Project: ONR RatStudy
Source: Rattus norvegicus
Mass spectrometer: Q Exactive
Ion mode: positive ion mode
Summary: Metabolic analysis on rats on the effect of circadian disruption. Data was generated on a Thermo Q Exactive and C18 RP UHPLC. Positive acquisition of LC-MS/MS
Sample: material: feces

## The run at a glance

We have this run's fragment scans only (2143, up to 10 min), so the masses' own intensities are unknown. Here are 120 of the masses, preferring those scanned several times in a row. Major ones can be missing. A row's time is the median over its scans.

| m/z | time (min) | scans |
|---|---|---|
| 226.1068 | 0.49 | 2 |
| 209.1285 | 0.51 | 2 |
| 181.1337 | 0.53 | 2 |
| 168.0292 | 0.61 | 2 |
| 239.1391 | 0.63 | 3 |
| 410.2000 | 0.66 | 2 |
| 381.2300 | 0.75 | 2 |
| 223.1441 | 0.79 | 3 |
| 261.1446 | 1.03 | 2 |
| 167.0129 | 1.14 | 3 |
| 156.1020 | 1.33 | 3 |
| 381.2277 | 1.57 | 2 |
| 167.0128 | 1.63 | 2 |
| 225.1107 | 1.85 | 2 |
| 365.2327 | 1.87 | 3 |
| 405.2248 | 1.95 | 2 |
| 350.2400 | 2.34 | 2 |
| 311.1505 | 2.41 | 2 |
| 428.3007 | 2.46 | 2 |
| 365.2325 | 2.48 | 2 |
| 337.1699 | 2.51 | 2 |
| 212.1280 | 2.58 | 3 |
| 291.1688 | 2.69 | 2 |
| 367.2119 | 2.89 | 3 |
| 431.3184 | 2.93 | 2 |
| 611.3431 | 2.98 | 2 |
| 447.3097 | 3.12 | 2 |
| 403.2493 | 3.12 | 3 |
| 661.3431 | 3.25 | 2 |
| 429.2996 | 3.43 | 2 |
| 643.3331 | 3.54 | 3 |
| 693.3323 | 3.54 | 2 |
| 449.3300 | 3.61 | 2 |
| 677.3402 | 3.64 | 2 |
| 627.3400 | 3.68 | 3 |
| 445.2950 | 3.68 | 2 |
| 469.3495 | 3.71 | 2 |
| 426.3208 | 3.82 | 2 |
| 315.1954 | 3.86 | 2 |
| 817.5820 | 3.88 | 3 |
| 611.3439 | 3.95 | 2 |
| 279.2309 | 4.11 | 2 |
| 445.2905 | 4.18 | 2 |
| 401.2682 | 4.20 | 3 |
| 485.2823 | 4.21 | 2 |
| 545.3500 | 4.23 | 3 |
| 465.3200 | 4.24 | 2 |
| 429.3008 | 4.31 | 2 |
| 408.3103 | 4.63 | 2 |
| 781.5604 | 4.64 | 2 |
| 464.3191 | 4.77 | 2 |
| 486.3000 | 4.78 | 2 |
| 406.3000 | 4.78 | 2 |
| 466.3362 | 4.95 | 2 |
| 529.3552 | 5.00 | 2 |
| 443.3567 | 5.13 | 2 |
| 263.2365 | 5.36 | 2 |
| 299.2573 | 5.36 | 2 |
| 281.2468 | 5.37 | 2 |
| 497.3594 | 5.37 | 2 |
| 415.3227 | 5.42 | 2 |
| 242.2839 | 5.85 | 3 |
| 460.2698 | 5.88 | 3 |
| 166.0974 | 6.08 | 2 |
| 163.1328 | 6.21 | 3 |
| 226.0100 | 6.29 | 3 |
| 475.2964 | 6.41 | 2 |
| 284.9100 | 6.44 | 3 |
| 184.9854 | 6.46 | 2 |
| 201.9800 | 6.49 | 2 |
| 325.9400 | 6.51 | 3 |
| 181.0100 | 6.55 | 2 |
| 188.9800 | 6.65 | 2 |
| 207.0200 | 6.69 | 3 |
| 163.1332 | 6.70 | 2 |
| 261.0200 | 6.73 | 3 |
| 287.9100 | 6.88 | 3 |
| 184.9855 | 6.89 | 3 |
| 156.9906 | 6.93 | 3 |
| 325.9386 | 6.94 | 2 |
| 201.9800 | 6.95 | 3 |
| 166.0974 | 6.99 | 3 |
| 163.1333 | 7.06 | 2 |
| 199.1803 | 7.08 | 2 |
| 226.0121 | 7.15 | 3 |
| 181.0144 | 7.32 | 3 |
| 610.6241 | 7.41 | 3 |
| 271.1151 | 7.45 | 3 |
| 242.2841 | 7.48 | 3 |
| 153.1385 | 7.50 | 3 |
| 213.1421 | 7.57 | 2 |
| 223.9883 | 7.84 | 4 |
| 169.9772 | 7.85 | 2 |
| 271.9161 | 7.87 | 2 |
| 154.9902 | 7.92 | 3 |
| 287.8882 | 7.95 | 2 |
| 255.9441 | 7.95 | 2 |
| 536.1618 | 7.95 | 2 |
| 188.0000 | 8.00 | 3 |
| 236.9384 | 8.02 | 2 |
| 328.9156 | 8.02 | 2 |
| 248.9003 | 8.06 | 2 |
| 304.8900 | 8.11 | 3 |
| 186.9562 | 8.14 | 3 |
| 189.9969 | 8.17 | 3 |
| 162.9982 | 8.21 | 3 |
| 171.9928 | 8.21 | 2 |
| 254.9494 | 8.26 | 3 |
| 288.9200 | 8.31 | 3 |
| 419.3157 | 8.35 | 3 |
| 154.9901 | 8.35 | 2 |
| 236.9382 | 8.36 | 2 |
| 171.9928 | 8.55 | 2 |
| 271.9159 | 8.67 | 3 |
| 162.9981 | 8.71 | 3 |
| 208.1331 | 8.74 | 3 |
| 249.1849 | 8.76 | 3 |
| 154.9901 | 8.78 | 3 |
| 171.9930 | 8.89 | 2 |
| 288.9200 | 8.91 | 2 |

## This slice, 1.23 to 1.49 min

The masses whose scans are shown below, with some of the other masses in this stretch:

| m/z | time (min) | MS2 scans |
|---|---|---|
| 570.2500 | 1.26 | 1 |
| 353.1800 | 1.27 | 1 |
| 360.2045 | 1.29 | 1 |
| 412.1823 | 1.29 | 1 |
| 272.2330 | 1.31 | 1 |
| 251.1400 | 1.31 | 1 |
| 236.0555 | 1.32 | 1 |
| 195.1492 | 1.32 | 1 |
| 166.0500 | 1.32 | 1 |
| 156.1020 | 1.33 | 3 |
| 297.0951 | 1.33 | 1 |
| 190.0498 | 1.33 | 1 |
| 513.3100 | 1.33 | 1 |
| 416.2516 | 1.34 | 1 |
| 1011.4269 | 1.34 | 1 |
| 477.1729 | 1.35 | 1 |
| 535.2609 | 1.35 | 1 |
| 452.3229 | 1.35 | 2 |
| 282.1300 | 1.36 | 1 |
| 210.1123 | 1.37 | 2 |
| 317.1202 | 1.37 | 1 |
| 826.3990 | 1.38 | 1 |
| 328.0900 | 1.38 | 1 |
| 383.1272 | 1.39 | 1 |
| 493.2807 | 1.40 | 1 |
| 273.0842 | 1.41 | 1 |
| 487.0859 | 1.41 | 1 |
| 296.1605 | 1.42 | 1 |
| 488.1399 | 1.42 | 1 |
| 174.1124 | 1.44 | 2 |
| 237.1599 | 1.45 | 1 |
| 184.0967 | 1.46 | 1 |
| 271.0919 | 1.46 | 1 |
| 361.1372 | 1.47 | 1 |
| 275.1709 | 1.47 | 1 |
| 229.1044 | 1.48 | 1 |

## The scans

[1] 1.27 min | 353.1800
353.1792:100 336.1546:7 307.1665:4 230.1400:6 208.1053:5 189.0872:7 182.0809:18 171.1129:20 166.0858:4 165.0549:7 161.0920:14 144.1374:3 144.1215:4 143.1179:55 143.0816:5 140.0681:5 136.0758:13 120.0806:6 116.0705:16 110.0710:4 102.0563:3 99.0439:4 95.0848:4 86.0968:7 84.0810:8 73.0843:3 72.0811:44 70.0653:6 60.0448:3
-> Mass differences fit NH3 to 336.1546. Ion C14H26N4NaO5+, likely [M+Na]+ of C14H26N4O5; structure open. Likely class: Polypeptides. This ion alone may not settle the call.

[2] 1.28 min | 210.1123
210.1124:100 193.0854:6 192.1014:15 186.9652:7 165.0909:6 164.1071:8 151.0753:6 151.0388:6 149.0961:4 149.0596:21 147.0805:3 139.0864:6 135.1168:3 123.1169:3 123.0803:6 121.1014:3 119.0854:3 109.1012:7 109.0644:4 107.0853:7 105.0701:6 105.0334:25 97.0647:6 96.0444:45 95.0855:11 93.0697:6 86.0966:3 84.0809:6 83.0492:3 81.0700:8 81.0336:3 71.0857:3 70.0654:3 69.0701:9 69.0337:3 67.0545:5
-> Ion C11H16NO3+, likely [M+H]+ of C11H15NO3; structure open.

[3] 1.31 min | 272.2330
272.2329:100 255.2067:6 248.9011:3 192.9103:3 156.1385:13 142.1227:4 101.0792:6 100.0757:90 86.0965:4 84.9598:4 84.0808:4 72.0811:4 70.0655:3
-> Ion C14H30N3O2+, likely [M+H]+ of C14H29N3O2; structure open.

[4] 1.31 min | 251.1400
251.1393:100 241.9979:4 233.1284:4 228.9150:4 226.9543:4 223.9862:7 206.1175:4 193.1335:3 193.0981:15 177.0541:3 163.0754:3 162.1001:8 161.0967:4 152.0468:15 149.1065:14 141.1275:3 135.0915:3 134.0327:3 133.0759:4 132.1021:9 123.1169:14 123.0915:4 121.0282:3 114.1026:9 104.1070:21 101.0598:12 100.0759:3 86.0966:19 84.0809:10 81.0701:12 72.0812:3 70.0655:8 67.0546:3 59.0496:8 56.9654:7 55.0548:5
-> Mass differences fit H2O to 233.1284, CH3NO to 206.1175. Assigned ions: 193.0981 C10H13N2O2+, 149.1065 C9H13N2+, 123.1169 C9H15+, 104.1070 C5H14NO+, 101.0598 C5H9O2+, 86.0966 C5H12N+. Ion formula probably C13H19N2O3+.

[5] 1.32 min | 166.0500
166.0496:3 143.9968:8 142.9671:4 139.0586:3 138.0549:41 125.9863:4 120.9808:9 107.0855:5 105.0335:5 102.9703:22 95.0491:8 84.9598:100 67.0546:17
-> Mass differences fit CO to 138.0549. Ion formula probably C8H8NO3+. The call may need more than this one scan. Some main peaks are unassigned, so the spectrum may be mixed.

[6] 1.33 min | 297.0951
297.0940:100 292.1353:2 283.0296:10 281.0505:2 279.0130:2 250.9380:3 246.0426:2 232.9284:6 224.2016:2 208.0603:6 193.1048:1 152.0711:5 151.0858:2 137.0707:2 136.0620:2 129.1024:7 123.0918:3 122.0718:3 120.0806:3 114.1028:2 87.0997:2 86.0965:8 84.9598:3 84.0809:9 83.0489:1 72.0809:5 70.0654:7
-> By mass alone: 152.0711 C8H10NO2+, 86.0965 C5H12N+, 84.0809 C5H10N+, 72.0809 C4H10N+, 70.0654 C4H8N+. No formula scored well. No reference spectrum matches.

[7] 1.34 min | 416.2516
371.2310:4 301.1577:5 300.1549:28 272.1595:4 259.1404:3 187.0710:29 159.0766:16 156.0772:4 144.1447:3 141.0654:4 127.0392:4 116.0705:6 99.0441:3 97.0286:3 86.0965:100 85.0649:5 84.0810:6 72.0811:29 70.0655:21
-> Ion formula probably C18H34N5O6+.

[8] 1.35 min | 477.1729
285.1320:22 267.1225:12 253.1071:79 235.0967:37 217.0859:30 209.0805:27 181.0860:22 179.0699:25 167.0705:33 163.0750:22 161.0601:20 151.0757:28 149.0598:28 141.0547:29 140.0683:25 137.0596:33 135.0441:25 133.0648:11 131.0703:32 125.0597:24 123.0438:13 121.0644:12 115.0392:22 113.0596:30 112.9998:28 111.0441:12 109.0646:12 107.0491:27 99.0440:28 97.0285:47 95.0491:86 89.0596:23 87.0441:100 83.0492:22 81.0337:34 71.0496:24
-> By mass alone: 115.0392 C5H7O3+, 89.0596 C4H9O2+, 87.0441 C4H7O2+, 71.0496 C4H7O+. Candidate ion formulas, none certain: C22H30NaO10+ 0.08. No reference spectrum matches.

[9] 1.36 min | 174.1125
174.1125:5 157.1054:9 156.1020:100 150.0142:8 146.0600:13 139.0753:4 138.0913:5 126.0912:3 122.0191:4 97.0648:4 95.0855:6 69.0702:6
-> Composition C8H16NO3+; not identified further.

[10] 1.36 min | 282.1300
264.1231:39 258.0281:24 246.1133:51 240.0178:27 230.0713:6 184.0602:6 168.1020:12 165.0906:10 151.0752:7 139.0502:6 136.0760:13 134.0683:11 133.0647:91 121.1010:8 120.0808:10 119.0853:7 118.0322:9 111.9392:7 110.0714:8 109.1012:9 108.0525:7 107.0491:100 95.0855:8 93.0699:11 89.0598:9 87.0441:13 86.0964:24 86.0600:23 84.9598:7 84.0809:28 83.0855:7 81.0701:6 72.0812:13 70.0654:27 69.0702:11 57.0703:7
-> By mass alone: 87.0441 C4H7O2+, 86.0964 C5H12N+, 86.0600 C4H8NO+, 84.0809 C5H10N+, 70.0654 C4H8N+. No formula scored well. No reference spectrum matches.

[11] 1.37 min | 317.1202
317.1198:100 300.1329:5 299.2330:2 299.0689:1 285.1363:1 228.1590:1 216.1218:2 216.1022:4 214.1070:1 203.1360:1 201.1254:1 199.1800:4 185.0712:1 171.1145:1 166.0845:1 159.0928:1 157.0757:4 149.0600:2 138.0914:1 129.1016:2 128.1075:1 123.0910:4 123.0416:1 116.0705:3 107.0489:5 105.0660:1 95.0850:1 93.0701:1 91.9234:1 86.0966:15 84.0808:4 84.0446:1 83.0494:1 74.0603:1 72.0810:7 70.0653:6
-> By mass alone: 157.0757 C10H9N2+, 86.0966 C5H12N+, 84.0808 C5H10N+, 72.0810 C4H10N+, 70.0653 C4H8N+. No formula scored well. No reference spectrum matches.

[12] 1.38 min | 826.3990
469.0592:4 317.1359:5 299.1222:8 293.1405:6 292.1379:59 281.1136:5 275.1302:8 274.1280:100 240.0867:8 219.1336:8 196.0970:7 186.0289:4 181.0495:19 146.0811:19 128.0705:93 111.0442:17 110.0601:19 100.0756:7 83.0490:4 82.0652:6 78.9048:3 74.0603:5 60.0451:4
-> By mass alone: 146.0811 C6H12NO3+, 82.0652 C5H8N+. No formula scored well. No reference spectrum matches.

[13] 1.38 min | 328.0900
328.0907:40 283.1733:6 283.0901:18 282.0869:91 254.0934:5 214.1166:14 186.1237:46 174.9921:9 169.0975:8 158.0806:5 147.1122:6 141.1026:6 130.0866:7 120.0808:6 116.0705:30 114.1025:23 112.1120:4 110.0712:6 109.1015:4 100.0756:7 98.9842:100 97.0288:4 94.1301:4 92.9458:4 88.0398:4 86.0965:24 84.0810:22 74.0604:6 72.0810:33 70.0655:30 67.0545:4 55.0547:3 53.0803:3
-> By mass alone: 116.0705 C5H10NO2+, 86.0965 C5H12N+, 84.0810 C5H10N+, 72.0810 C4H10N+, 70.0655 C4H8N+. No formula scored well. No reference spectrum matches.

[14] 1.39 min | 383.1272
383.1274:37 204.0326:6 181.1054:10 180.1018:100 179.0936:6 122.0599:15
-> Candidate ion formulas, none certain: C17H23N2O6S+ 0.40. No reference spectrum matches.

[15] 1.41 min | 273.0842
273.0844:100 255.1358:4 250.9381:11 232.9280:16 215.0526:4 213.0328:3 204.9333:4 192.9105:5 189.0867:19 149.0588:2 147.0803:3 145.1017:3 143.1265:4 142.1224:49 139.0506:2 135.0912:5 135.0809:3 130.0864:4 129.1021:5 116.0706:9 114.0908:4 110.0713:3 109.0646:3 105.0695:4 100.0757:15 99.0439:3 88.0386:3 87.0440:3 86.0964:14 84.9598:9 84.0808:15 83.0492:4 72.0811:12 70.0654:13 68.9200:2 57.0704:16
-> By mass alone: 86.0964 C5H12N+, 84.0808 C5H10N+, 72.0811 C4H10N+, 70.0654 C4H8N+, 57.0704 C4H9+. No formula scored well. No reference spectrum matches.

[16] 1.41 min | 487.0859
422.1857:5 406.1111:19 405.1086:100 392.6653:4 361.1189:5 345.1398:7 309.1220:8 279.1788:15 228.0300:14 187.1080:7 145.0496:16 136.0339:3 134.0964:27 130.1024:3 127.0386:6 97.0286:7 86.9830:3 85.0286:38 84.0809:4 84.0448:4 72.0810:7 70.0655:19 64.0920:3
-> By mass alone: 134.0964 C9H12N+, 85.0286 C4H5O2+, 72.0810 C4H10N+, 70.0655 C4H8N+. No formula scored well. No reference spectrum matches.

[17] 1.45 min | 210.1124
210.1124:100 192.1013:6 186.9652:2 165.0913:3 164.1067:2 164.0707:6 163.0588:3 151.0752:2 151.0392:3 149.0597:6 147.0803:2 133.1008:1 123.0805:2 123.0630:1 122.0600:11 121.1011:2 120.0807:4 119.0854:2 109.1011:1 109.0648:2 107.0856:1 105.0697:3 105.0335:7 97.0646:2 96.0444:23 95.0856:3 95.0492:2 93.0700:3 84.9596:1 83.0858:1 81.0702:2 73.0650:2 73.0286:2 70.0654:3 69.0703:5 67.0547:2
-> Assigned product ions: 192.1013 C11H14NO2+, 122.0600 C7H8NO+, 105.0335 C7H5O+, 96.0444 C5H6NO+. Composition C11H16NO3+; not identified further.

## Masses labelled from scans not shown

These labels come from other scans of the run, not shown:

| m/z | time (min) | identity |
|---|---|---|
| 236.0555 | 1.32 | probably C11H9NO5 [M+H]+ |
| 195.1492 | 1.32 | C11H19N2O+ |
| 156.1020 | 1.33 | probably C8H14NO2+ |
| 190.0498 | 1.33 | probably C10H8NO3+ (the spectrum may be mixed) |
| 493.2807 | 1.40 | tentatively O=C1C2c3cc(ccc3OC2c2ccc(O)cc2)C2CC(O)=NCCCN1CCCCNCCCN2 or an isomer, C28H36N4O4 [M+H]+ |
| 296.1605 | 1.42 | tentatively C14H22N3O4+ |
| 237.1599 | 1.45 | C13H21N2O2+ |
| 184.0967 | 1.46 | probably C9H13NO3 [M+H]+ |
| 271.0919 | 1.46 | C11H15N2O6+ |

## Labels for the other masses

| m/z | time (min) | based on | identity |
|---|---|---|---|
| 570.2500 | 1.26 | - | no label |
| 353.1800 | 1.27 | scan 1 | probably C14H26N4O5 [M+Na]+ |
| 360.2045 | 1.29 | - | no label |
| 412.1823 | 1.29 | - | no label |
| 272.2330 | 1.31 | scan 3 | probably C14H29N3O2 [M+H]+ |
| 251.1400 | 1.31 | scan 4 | tentatively C13H19N2O3+ |
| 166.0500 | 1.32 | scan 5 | tentatively C8H8NO3+ (the spectrum may be mixed) |
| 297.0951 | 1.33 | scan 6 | no label |
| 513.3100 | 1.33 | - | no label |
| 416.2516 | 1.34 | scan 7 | tentatively C18H34N5O6+ |
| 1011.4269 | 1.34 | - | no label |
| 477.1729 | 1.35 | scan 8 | no label |
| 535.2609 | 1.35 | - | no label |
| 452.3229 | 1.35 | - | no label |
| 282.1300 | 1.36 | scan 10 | no label |
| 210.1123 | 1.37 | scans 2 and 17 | probably C11H15NO3 [M+H]+ |
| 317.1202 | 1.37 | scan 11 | no label |
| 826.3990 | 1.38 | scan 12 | no label |
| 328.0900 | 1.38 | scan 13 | no label |
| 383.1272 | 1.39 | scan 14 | no label |
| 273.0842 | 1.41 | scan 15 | no label |
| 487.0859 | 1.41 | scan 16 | no label |
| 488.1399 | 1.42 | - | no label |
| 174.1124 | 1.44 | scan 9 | C8H16NO3+ |
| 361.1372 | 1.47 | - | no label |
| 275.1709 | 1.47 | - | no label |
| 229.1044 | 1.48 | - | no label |